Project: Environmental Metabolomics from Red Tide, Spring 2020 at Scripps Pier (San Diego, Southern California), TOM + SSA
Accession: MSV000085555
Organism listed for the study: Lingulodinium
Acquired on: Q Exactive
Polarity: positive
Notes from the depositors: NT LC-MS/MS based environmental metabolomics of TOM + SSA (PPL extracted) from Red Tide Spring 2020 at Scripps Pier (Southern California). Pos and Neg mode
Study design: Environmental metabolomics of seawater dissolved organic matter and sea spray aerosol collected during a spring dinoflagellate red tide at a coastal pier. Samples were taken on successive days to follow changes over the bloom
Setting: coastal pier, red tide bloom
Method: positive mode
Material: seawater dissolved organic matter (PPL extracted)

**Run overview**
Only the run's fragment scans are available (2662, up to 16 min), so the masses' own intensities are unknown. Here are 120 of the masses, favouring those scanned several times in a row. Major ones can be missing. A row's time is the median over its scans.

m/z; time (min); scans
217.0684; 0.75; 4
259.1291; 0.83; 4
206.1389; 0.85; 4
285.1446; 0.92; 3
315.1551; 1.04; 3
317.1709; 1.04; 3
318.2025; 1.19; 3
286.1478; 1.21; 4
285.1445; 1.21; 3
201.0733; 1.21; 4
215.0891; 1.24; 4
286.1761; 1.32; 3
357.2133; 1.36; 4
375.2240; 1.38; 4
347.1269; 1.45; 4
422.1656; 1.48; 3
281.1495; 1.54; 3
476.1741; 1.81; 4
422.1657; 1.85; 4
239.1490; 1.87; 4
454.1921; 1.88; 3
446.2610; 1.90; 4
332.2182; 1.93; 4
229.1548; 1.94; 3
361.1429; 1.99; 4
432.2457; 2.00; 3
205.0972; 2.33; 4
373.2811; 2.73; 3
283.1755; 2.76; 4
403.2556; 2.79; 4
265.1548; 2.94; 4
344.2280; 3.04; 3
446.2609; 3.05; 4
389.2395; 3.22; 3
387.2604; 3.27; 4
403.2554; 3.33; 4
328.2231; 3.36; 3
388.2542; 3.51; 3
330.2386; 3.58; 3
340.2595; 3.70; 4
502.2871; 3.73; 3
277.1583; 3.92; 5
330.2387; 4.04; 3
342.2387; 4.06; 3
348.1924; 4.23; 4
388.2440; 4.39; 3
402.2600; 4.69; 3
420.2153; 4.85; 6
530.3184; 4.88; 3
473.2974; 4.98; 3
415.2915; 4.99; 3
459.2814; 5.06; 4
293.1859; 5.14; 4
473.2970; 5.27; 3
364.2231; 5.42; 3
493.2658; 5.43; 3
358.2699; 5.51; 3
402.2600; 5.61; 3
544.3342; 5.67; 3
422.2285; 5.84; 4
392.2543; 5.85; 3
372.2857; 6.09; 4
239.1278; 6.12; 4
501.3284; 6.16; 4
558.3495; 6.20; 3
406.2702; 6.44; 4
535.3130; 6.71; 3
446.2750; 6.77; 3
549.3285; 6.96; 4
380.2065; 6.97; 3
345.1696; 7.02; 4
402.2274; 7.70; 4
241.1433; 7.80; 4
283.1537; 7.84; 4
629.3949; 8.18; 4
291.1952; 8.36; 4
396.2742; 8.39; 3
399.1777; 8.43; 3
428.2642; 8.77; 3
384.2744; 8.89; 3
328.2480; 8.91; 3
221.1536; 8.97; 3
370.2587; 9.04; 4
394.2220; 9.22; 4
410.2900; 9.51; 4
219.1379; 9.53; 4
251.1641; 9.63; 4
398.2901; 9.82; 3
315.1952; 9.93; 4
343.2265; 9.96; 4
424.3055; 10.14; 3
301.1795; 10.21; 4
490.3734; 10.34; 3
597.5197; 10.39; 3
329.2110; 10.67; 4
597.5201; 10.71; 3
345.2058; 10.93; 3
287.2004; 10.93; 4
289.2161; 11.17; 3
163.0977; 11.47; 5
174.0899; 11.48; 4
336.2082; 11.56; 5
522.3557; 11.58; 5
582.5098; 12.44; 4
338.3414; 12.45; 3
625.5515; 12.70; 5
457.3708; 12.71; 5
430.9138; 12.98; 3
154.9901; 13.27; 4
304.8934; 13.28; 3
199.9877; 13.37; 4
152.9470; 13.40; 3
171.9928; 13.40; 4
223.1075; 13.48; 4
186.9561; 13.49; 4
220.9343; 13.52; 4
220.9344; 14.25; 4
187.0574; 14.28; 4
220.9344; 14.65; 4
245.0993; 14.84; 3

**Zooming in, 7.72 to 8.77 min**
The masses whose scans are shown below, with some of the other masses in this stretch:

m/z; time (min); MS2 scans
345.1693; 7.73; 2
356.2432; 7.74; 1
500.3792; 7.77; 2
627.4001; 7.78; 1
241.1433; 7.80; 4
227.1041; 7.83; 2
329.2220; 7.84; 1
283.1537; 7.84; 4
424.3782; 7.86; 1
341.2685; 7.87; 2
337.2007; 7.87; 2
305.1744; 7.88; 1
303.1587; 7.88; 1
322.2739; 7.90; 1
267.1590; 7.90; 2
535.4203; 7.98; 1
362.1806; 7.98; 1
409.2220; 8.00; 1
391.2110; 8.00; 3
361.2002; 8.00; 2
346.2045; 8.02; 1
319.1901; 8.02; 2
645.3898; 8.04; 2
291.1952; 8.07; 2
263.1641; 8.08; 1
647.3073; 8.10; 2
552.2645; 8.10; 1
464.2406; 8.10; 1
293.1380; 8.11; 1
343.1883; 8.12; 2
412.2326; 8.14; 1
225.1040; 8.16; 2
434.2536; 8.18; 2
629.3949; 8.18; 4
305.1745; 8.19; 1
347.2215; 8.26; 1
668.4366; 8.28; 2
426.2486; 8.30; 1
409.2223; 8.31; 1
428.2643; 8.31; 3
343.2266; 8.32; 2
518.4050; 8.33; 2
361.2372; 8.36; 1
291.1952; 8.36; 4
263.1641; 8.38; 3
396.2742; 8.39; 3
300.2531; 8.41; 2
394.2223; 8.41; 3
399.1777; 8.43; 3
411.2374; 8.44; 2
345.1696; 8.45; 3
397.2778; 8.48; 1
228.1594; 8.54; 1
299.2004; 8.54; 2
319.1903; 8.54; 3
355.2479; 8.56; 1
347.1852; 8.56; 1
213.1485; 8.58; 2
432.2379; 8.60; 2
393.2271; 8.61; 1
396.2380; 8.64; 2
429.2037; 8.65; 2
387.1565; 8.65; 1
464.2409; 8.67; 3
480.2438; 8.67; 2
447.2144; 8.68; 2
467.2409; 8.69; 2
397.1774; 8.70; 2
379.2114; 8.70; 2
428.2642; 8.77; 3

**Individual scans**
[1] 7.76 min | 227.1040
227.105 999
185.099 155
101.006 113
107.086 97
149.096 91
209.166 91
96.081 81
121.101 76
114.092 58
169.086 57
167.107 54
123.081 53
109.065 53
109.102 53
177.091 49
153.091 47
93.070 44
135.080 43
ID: Ion formula C13H16NaO2+; adduct and structure open. Another ion of the same compound would help confirm this. Confidence 0.95.
Peak formulas, by exact mass:
- 93.070 C7H9+
- 107.086 C8H11+
- 109.065 C7H9O+
- 109.102 C8H13+
- 121.101 C9H13+
- 123.081 C8H11O+
- 135.080 C9H11O+ (loss of C4H5NaO)
- 149.096 C10H13O+ (loss of C3H3NaO)
- 153.091 C9H13O2+ (loss of C4H3Na)
- 167.107 C10H15O2+ (loss of C3HNa)
- 177.091 C11H13O2+ (loss of C2H3Na)
- 227.105 C13H16NaO2+ precursor

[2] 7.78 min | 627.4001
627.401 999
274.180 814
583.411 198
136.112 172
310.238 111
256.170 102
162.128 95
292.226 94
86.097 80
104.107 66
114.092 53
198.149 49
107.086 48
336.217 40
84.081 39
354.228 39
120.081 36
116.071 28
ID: Likely formula C36H54N2O7 ([M+H]+, ion C36H55N2O7+). Confidence 0.85.
Peak formulas, by exact mass:
- 84.081 C5H10N+
- 86.097 C5H12N+
- 104.107 C5H14NO+
- 107.086 C8H11+
- 114.092 C6H12NO+
- 136.112 C9H14N+
- 162.128 C11H16N+
- 198.149 C11H20NO2+
- 256.170 C17H22NO+
- 274.180 C17H24NO2+
- 292.226 C18H30NO2+
- 310.238 C18H32NO3+
- 336.217 C19H30NO4+
- 354.228 C19H32NO5+
- 583.411 C35H55N2O5+ (loss of CO2)
- 627.401 C36H55N2O7+ precursor

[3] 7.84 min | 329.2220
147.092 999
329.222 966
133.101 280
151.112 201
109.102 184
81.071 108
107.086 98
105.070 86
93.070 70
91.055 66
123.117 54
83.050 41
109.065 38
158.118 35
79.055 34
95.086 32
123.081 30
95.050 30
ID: Formula candidates: C20H29N2O2+ 0.71. The first would be C20H28N2O2 as [M+H]+. Assuming C20H29N2O2+: peaks explained: 151.112 C10H15O+, 147.092 C9H11N2+, 133.101 C10H13+, 123.117 C9H15+, 109.102 C8H13+, 107.086 C8H11+, 105.070 C8H9+, 93.070 C7H9+, 91.055 C7H7+, 83.050 C5H7O+, 81.071 C6H9+. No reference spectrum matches.

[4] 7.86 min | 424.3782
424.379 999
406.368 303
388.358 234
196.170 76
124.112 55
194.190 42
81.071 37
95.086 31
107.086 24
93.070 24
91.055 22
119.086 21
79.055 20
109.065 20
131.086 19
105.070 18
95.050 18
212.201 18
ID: Probably Cer 26:2;O2, C26H49NO3, as [M+H]+. Confidence 0.76.
Peak formulas, by exact mass:
- 79.055 C6H7+
- 81.071 C6H9+
- 91.055 C7H7+
- 93.070 C7H9+
- 95.050 C6H7O+
- 95.086 C7H11+
- 105.070 C8H9+
- 107.086 C8H11+
- 109.065 C7H9O+
- 119.086 C9H11+
- 124.112 C8H14N+
- 131.086 C10H11+
- 194.190 C13H24N+
- 196.170 C12H22NO+
- 212.201 C13H26NO+
- 388.358 C26H46NO+ (loss of 2 H2O)
- 406.368 C26H48NO2+ (loss of H2O)
- 424.379 C26H50NO3+ precursor

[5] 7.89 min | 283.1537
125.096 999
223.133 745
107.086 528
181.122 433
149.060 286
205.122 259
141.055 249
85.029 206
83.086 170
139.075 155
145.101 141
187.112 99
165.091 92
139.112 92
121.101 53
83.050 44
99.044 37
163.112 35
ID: Likely formula C15H22O5 ([M+H]+, ion C15H23O5+). Confidence 0.89.
Peak formulas, by exact mass:
- 83.050 C5H7O+
- 83.086 C6H11+
- 85.029 C4H5O2+
- 107.086 C8H11+
- 121.101 C9H13+
- 125.096 C8H13O+
- 139.075 C8H11O2+
- 139.112 C9H15O+
- 141.055 C7H9O3+
- 145.101 C11H13+
- 149.060 C9H9O2+
- 165.091 C10H13O2+
- 181.122 C11H17O2+
- 187.112 C13H15O+
- 205.122 C13H17O2+ (loss of C2H6O3)
- 223.133 C13H19O3+ (loss of C2H4O2)

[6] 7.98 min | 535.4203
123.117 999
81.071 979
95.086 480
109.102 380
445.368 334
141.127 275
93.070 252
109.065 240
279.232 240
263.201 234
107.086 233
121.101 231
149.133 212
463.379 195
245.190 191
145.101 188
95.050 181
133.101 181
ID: Low-mass fragments fit 149.133 C11H17+, 145.101 C11H13+, 141.127 C9H17O+, 133.101 C10H13+, 123.117 C9H15+, 121.101 C9H13+, 109.102 C8H13+, 109.065 C7H9O+, 107.086 C8H11+, 95.086 C7H11+, 95.050 C6H7O+, 93.070 C7H9+, 81.071 C6H9+. No confident formula. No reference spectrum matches.

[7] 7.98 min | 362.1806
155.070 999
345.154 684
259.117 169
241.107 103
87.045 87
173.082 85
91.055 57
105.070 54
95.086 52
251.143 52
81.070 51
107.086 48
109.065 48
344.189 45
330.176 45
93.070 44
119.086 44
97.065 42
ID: Tentatively CC1CC(=O)OC(C)CC(=O)OC(C)CC(=O)OC(C)CC(=O)O1 (C16H24O8, [M+NH4]+). Confidence 0.51.
Candidates for C16H24O8 [M+NH4]+, with the chance of each:
- 51% CC1CC(=O)OC(C)CC(=O)OC(C)CC(=O)OC(C)CC(=O)O1
- 49% other
Peak formulas, by exact mass:
- 81.070 C6H9+
- 87.045 C4H7O2+
- 91.055 C7H7+
- 93.070 C7H9+
- 95.086 C7H11+
- 97.065 C6H9O+
- 105.070 C8H9+
- 107.086 C8H11+
- 109.065 C7H9O+
- 119.086 C9H11+
- 155.070 C8H11O3+
- 173.082 C8H13O4+
- 241.107 C12H17O5+
- 259.117 C12H19O6+
- 345.154 C16H25O8+ (loss of NH3)

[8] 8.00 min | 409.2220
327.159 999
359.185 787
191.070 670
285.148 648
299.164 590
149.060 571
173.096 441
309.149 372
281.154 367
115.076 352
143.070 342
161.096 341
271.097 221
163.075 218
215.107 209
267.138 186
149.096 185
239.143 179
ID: Likely formula C22H32O7 ([M+H]+, ion C22H33O7+). Confidence 0.89.
Peak formulas, by exact mass:
- 115.076 C6H11O2+
- 143.070 C7H11O3+
- 149.060 C9H9O2+
- 149.096 C10H13O+
- 161.096 C11H13O+
- 163.075 C10H11O2+
- 173.096 C12H13O+
- 191.070 C11H11O3+
- 215.107 C14H15O2+
- 281.154 C19H21O2+
- 299.164 C19H23O3+
- 309.149 C20H21O3+
- 327.159 C20H23O4+
- 359.185 C21H27O5+

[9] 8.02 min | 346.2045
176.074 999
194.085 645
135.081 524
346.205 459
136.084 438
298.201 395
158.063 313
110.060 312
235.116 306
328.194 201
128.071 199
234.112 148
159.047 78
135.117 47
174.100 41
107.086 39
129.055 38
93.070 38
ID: Ion formula probably C17H32NO4S+. This scan alone may not settle the call. Confidence 0.85.
Peak formulas, by exact mass:
- 110.060 C6H8NO+
- 128.071 C6H10NO2+
- 135.081 C9H11O+
- 135.117 C10H15+
- 158.063 C7H12NOS+
- 159.047 C7H11O2S+
- 176.074 C7H14NO2S+
- 194.085 C7H16NO3S+
- 235.116 C14H19OS+
- 298.201 C16H28NO4+ (loss of CH4S)
- 328.194 C17H30NO3S+ (loss of H2O)
- 346.205 C17H32NO4S+ precursor

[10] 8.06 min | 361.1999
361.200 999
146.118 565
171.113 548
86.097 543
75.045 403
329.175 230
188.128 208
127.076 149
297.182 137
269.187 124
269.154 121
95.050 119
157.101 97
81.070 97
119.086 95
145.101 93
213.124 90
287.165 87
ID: Precursor loses CH4O to 329.175. Low-mass fragments fit 171.113 C8H15N2O2+, 157.101 C12H13+, 146.118 C7H16NO2+, 145.101 C11H13+, 127.076 C7H11O2+, 119.086 C9H11+, 95.050 C6H7O+, 86.097 C5H12N+, 81.070 C6H9+, 75.045 C3H7O2+. Commonly read as 86.097 (leucine or isoleucine immonium), though other structures fit. Formula candidates: C16H30ClN4O3+ 0.08. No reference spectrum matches.

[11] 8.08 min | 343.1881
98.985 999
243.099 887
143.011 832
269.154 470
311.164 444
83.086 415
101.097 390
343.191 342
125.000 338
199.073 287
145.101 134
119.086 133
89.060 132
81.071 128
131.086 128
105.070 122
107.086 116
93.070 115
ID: Tentatively bis(2-butoxyethyl) 2-hydroxyethyl phosphate, CCCCOCCOP(=O)(OCCO)OCCOCCCC (C14H31O7P, [M+H]+). Confidence 0.56.
Candidates for C14H31O7P [M+H]+, with the chance of each:
- 56% bis(2-butoxyethyl) 2-hydroxyethyl phosphate, CCCCOCCOP(=O)(OCCO)OCCOCCCC
- 5% CCCCOCCOCCOP(=O)(O)OCCOCCCC (in silico)
- 39% other
Peak formulas, by exact mass:
- 81.071 C6H9+
- 83.086 C6H11+
- 89.060 C4H9O2+
- 93.070 C7H9+
- 98.985 H4O4P+
- 101.097 C6H13O+
- 105.070 C8H9+
- 107.086 C8H11+
- 119.086 C9H11+
- 125.000 C2H6O4P+
- 131.086 C10H11+
- 143.011 C2H8O5P+
- 145.101 C11H13+
- 199.073 C6H16O5P+
- 243.099 C8H20O6P+
- 343.191 C14H32O7P+ precursor

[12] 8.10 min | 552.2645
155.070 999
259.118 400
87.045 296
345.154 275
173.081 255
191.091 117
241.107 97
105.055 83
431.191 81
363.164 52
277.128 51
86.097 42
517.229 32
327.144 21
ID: [M+NH4]+ of C24H38O13, probably CC(O)CC(=O)OC(C)CC(=O)OC(C)CC(=O)OC(C)CC(=O)OC(C)CC(=O)OC(C)CC(=O)O. Confidence 0.76. Likely class: Carboxylic acids and derivatives.
Candidates for C24H38O13 [M+NH4]+, with the chance of each:
- 76% CC(O)CC(=O)OC(C)CC(=O)OC(C)CC(=O)OC(C)CC(=O)OC(C)CC(=O)OC(C)CC(=O)O
- 24% other
Peak formulas, by exact mass:
- 87.045 C4H7O2+
- 105.055 C4H9O3+
- 155.070 C8H11O3+
- 173.081 C8H13O4+
- 191.091 C8H15O5+
- 241.107 C12H17O5+
- 259.118 C12H19O6+
- 277.128 C12H21O7+
- 345.154 C16H25O8+
- 363.164 C16H27O9+
- 431.191 C20H31O10+

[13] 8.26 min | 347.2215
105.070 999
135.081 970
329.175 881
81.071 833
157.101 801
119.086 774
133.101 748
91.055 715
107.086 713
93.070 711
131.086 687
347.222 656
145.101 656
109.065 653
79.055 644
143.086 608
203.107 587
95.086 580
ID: Ion formula C21H31O4+; adduct and structure open. Confidence 1.00.
Peak formulas, by exact mass:
- 79.055 C6H7+
- 81.071 C6H9+
- 91.055 C7H7+
- 93.070 C7H9+
- 95.086 C7H11+
- 105.070 C8H9+
- 107.086 C8H11+
- 109.065 C7H9O+
- 119.086 C9H11+
- 131.086 C10H11+
- 133.101 C10H13+
- 135.081 C9H11O+
- 143.086 C11H11+
- 145.101 C11H13+
- 157.101 C12H13+
- 203.107 C13H15O2+
- 347.222 C21H31O4+ precursor

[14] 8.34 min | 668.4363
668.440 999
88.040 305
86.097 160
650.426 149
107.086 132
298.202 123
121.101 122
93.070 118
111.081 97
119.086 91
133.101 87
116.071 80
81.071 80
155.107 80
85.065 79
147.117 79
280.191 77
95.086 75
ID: Ion formula C36H62NO10+; adduct and structure open. Confidence 0.99.
Peak formulas, by exact mass:
- 81.071 C6H9+
- 85.065 C5H9O+
- 86.097 C5H12N+
- 88.040 C3H6NO2+
- 93.070 C7H9+
- 95.086 C7H11+
- 107.086 C8H11+
- 111.081 C7H11O+
- 116.071 C5H10NO2+
- 119.086 C9H11+
- 121.101 C9H13+
- 133.101 C10H13+
- 147.117 C11H15+
- 155.107 C9H15O2+
- 280.191 C16H26NO3+
- 298.202 C16H28NO4+
- 650.426 C36H60NO9+ (loss of H2O)
- 668.440 C36H62NO10+ precursor

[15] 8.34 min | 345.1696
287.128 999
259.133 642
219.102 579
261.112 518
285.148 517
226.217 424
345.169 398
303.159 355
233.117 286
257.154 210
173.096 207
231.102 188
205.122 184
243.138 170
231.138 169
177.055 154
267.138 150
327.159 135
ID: Ion formula C20H25O5+; adduct and structure open. Confidence 1.00.
Peak formulas, by exact mass:
- 173.096 C12H13O+
- 177.055 C10H9O3+
- 205.122 C13H17O2+
- 219.102 C13H15O3+
- 231.102 C14H15O3+
- 231.138 C15H19O2+
- 233.117 C14H17O3+
- 243.138 C16H19O2+
- 257.154 C17H21O2+ (loss of C3H4O3)
- 259.133 C16H19O3+ (loss of C4H6O2)
- 261.112 C15H17O4+ (loss of C5H8O)
- 267.138 C18H19O2+ (loss of C2H6O3)
- 285.148 C18H21O3+ (loss of C2H4O2)
- 287.128 C17H19O4+ (loss of C3H6O)
- 303.159 C18H23O4+ (loss of C2H2O)
- 327.159 C20H23O4+ (loss of H2O)
- 345.169 C20H25O5+ precursor

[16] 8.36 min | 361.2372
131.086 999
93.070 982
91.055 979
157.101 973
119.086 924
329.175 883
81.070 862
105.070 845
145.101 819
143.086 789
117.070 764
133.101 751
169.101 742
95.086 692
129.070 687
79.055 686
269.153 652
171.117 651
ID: Ion formula C22H33O4+; adduct and structure open. Confidence 1.00.
Peak formulas, by exact mass:
- 79.055 C6H7+
- 81.070 C6H9+
- 91.055 C7H7+
- 93.070 C7H9+
- 95.086 C7H11+
- 105.070 C8H9+
- 117.070 C9H9+
- 119.086 C9H11+
- 129.070 C10H9+
- 131.086 C10H11+
- 133.101 C10H13+
- 143.086 C11H11+
- 145.101 C11H13+
- 157.101 C12H13+
- 169.101 C13H13+
- 171.117 C13H15+

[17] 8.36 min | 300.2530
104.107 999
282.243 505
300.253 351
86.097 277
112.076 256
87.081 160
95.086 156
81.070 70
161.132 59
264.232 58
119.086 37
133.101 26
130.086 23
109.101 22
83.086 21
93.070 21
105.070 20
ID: Likely formula C17H33NO3 ([M+H]+, ion C17H34NO3+). Confidence 0.93.
Peak formulas, by exact mass:
- 81.070 C6H9+
- 86.097 C5H12N+
- 87.081 C5H11O+
- 95.086 C7H11+
- 104.107 C5H14NO+
- 112.076 C6H10NO+
- 161.132 C12H17+
- 264.232 C17H30NO+ (loss of 2 H2O)
- 282.243 C17H32NO2+ (loss of H2O)
- 300.253 C17H34NO3+ precursor

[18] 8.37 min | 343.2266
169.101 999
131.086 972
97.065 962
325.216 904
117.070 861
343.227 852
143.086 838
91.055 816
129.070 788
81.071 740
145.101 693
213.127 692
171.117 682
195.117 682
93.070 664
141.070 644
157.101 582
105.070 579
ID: Ion formula C22H31O3+; adduct and structure open. Confidence 1.00.
Peak formulas, by exact mass:
- 81.071 C6H9+
- 91.055 C7H7+
- 93.070 C7H9+
- 97.065 C6H9O+
- 105.070 C8H9+
- 117.070 C9H9+
- 129.070 C10H9+
- 131.086 C10H11+
- 141.070 C11H9+
- 143.086 C11H11+
- 145.101 C11H13+
- 157.101 C12H13+
- 169.101 C13H13+
- 171.117 C13H15+
- 195.117 C15H15+
- 213.127 C15H17O+
- 325.216 C22H29O2+ (loss of H2O)
- 343.227 C22H31O3+ precursor

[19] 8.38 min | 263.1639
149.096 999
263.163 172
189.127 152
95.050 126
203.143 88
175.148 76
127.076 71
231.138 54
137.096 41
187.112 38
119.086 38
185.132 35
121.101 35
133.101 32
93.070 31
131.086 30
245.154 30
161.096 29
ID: Likely formula C16H22O3 ([M+H]+, ion C16H23O3+). Confidence 0.72.
Peak formulas, by exact mass:
- 95.050 C6H7O+
- 127.076 C7H11O2+
- 137.096 C9H13O+
- 149.096 C10H13O+
- 175.148 C13H19+ (loss of C3H4O3)
- 189.127 C13H17O+ (loss of C3H6O2)
- 203.143 C14H19O+ (loss of C2H4O2)
- 231.138 C15H19O2+ (loss of CH4O)
- 263.163 C16H23O3+ precursor

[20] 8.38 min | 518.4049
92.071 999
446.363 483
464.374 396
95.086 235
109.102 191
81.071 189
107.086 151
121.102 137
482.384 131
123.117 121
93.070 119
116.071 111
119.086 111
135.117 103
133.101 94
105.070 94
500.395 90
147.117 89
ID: Likely formula C28H55NO7 ([M+H]+, ion C28H56NO7+). Confidence 0.98.
Peak formulas, by exact mass:
- 81.071 C6H9+
- 92.071 C3H10NO2+
- 93.070 C7H9+
- 95.086 C7H11+
- 105.070 C8H9+
- 107.086 C8H11+
- 109.102 C8H13+
- 116.071 C5H10NO2+
- 119.086 C9H11+
- 121.102 C9H13+
- 123.117 C9H15+
- 133.101 C10H13+
- 135.117 C10H15+
- 147.117 C11H15+
- 446.363 C28H48NO3+
- 464.374 C28H50NO4+ (loss of 3 H2O)
- 482.384 C28H52NO5+ (loss of 2 H2O)
- 500.395 C28H54NO6+ (loss of H2O)

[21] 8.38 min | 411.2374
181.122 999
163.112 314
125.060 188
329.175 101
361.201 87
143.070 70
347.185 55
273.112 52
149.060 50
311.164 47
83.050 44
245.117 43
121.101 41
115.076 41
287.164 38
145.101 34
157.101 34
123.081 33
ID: Likely formula C22H34O7 ([M+H]+, ion C22H35O7+). Confidence 0.91.
Peak formulas, by exact mass:
- 83.050 C5H7O+
- 115.076 C6H11O2+
- 121.101 C9H13+
- 125.060 C7H9O2+
- 143.070 C7H11O3+
- 149.060 C9H9O2+
- 163.112 C11H15O+
- 181.122 C11H17O2+
- 311.164 C20H23O3+
- 329.175 C20H25O4+
- 347.185 C20H27O5+
- 361.201 C21H29O5+

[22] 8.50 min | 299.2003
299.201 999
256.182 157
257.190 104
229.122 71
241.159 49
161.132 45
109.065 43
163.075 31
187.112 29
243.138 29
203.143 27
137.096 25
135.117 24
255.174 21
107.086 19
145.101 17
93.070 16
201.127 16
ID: Ion formula C20H27O2+; adduct and structure open. Confidence 1.00.
Peak formulas, by exact mass:
- 93.070 C7H9+
- 107.086 C8H11+
- 109.065 C7H9O+
- 135.117 C10H15+
- 137.096 C9H13O+
- 145.101 C11H13+
- 161.132 C12H17+
- 163.075 C10H11O2+
- 187.112 C13H15O+
- 201.127 C14H17O+ (loss of C6H10O)
- 203.143 C14H19O+ (loss of C6H8O)
- 229.122 C15H17O2+ (loss of C5H10)
- 241.159 C17H21O+ (loss of C3H6O)
- 243.138 C16H19O2+ (loss of C4H8)
- 255.174 C18H23O+ (loss of C2H4O)
- 256.182 C18H24O+•
- 257.190 C18H25O+ (loss of C2H2O)
- 299.201 C20H27O2+ precursor

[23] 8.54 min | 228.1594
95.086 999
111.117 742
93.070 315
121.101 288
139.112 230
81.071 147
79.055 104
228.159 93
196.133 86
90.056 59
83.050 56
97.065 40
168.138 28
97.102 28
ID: Ion formula C12H22NO3+; adduct and structure open. Confidence 1.00. Likely class: Carboxylic acids and derivatives.
Peak formulas, by exact mass:
- 79.055 C6H7+
- 81.071 C6H9+
- 83.050 C5H7O+
- 90.056 C3H8NO2+
- 93.070 C7H9+
- 95.086 C7H11+
- 111.117 C8H15+
- 121.101 C9H13+
- 139.112 C9H15O+ (loss of C3H7NO2)
- 196.133 C11H18NO2+ (loss of CH4O)
- 228.159 C12H22NO3+ precursor

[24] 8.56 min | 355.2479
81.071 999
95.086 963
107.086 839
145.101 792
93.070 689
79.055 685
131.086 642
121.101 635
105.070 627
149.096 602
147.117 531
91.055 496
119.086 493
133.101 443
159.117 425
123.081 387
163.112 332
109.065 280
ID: Likely formula C20H34O5 ([M+H]+, ion C20H35O5+). Confidence 0.95.
Peak formulas, by exact mass:
- 79.055 C6H7+
- 81.071 C6H9+
- 91.055 C7H7+
- 93.070 C7H9+
- 95.086 C7H11+
- 105.070 C8H9+
- 107.086 C8H11+
- 109.065 C7H9O+
- 119.086 C9H11+
- 121.101 C9H13+
- 123.081 C8H11O+
- 131.086 C10H11+
- 133.101 C10H13+
- 145.101 C11H13+
- 147.117 C11H15+
- 149.096 C10H13O+
- 159.117 C12H15+
- 163.112 C11H15O+

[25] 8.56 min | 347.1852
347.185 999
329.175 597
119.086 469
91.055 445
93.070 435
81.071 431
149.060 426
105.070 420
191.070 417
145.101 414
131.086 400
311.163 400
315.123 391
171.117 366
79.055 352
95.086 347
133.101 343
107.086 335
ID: Ion formula C20H27O5+; adduct and structure open. Confidence 0.99.
Peak formulas, by exact mass:
- 79.055 C6H7+
- 81.071 C6H9+
- 91.055 C7H7+
- 93.070 C7H9+
- 95.086 C7H11+
- 105.070 C8H9+
- 107.086 C8H11+
- 119.086 C9H11+
- 131.086 C10H11+
- 133.101 C10H13+
- 145.101 C11H13+
- 149.060 C9H9O2+
- 171.117 C13H15+
- 191.070 C11H11O3+
- 311.163 C20H23O3+ (loss of 2 H2O)
- 329.175 C20H25O4+ (loss of H2O)
- 347.185 C20H27O5+ precursor

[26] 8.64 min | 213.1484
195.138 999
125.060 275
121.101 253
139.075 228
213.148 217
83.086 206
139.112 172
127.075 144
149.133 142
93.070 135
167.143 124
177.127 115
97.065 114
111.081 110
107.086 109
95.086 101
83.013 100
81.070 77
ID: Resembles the [M+H-H2O]+ spectrum of 3-hydroxylauric acid (CCCCCCCCCC(O)CC(=O)O, m/z 199.1693); the precursor differs by +O -H2. That gives C12H21O3+. The formula is firmer than the structure.
Peak formulas, by exact mass:
- 81.070 C6H9+
- 83.086 C6H11+
- 93.070 C7H9+
- 95.086 C7H11+
- 97.065 C6H9O+
- 107.086 C8H11+
- 111.081 C7H11O+
- 121.101 C9H13+ (loss of C3H8O3)
- 125.060 C7H9O2+ (loss of C5H12O)
- 127.075 C7H11O2+ (loss of C5H10O)
- 139.075 C8H11O2+ (loss of C4H10O)
- 139.112 C9H15O+ (loss of C3H6O2)
- 177.127 C12H17O+ (loss of 2 H2O)
- 195.138 C12H19O2+ (loss of H2O)
- 213.148 C12H21O3+ precursor

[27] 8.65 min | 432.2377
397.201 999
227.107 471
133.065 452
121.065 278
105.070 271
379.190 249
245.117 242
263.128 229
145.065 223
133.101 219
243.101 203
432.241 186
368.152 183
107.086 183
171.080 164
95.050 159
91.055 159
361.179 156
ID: Likely formula C24H30O6 ([M+NH4]+, ion C24H34NO6+). Confidence 0.93.
Peak formulas, by exact mass:
- 91.055 C7H7+
- 95.050 C6H7O+
- 105.070 C8H9+
- 107.086 C8H11+
- 121.065 C8H9O+
- 133.065 C9H9O+
- 133.101 C10H13+
- 145.065 C10H9O+
- 171.080 C12H11O+
- 227.107 C15H15O2+
- 243.101 C15H15O3+
- 245.117 C15H17O3+
- 263.128 C15H19O4+
- 361.179 C24H25O3+
- 379.190 C24H27O4+ (loss of 2 H2O + NH3)
- 397.201 C24H29O5+ (loss of H2O + NH3)
- 432.241 C24H34NO6+ precursor

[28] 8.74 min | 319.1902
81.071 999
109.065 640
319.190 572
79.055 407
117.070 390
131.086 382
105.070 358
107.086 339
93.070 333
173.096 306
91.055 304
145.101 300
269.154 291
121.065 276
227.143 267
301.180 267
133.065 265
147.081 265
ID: Ion formula C19H27O4+; adduct and structure open. Confidence 1.00.
Peak formulas, by exact mass:
- 79.055 C6H7+
- 81.071 C6H9+
- 91.055 C7H7+
- 93.070 C7H9+
- 105.070 C8H9+
- 107.086 C8H11+
- 109.065 C7H9O+
- 117.070 C9H9+
- 121.065 C8H9O+
- 131.086 C10H11+
- 133.065 C9H9O+
- 145.101 C11H13+
- 147.081 C10H11O+
- 173.096 C12H13O+
- 227.143 C16H19O+ (loss of C3H8O3)
- 269.154 C18H21O2+
- 301.180 C19H25O3+ (loss of H2O)
- 319.190 C19H27O4+ precursor

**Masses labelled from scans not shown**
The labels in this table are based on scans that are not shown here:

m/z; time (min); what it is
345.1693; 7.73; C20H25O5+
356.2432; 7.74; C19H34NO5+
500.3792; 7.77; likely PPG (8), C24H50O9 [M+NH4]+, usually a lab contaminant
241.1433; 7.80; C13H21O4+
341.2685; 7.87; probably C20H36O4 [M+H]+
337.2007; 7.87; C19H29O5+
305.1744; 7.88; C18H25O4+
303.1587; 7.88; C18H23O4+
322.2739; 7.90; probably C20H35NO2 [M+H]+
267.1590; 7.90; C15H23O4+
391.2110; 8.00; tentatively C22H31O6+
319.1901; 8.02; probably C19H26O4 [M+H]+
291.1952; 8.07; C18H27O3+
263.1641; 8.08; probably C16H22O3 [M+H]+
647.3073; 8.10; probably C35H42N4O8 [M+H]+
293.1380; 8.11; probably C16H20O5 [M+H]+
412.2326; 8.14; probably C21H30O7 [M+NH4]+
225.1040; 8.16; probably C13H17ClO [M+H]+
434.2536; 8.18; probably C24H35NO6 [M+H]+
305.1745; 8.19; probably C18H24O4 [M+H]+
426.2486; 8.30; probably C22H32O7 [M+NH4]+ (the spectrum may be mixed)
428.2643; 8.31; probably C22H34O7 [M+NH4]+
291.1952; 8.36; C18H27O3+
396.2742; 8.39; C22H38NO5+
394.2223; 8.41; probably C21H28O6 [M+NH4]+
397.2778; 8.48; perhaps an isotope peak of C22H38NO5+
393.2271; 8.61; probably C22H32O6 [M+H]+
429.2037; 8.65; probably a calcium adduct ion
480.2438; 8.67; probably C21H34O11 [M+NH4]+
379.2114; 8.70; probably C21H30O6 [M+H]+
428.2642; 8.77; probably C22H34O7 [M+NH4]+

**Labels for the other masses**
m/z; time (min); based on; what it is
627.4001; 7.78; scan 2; probably C36H54N2O7 [M+H]+
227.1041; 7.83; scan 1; probably C13H16NaO2+
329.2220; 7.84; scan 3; not assigned
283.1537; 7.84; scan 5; probably C15H22O5 [M+H]+
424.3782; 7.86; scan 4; likely Cer 26:2;O2, C26H49NO3 [M+H]+
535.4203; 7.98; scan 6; not assigned
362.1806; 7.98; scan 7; tentatively CC1CC(=O)OC(C)CC(=O)OC(C)CC(=O)OC(C)CC(=O)O1, C16H24O8 [M+NH4]+
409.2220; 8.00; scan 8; probably C22H32O7 [M+H]+
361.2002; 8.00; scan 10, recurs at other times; not assigned (perhaps background, or a peak's tail)
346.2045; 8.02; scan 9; tentatively C17H32NO4S+
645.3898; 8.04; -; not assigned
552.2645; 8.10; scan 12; likely CC(O)CC(=O)OC(C)CC(=O)OC(C)CC(=O)OC(C)CC(=O)OC(C)CC(=O)OC(C)CC(=O)O, C24H38O13 [M+NH4]+, usually a lab contaminant
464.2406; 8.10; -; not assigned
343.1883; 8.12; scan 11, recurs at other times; tentatively bis(2-butoxyethyl) 2-hydroxyethyl phosphate, C14H31O7P [M+H]+, usually a lab contaminant (perhaps background, or a peak's tail)
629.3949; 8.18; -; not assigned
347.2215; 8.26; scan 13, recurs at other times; C21H31O4+ (perhaps background, or a peak's tail)
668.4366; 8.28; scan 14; C36H62NO10+
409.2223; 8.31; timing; probably [M+H]+ of the molecule that gives 426.2486 (C22H32O7)
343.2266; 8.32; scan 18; C22H31O3+
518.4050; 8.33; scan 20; probably C28H55NO7 [M+H]+
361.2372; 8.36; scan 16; C22H33O4+
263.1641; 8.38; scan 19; probably C16H22O3 [M+H]+
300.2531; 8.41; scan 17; probably C17H33NO3 [M+H]+
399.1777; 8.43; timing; probably [M+Na]+ of the molecule that gives 394.2223 (C21H28O6)
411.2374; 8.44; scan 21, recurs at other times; probably C22H34O7 [M+H]+ (perhaps background, or a peak's tail)
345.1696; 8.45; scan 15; C20H25O5+
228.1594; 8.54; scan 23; C12H22NO3+
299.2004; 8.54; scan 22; C20H27O2+
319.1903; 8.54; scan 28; C19H27O4+
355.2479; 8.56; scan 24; probably C20H34O5 [M+H]+
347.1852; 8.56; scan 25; C20H27O5+
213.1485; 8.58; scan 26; C12H21O3+
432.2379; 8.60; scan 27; probably C24H30O6 [M+NH4]+
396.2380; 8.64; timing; probably [M+NH4]+ of the molecule that gives 379.2114 (C21H30O6)
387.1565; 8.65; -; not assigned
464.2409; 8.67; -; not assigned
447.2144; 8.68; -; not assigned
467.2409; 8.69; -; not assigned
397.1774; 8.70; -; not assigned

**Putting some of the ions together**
- At 8.30 min, 2 masses probably come from one molecule, C22H32O7: 426.2486 [M+NH4]+ and 409.2223 [M+H]+.
- At 8.41 min, 2 masses probably come from one molecule, C21H28O6: 394.2223 [M+NH4]+ and 399.1777 [M+Na]+.
- At 8.70 min, 2 masses probably come from one molecule, C21H30O6: 379.2114 [M+H]+ and 396.2380 [M+NH4]+.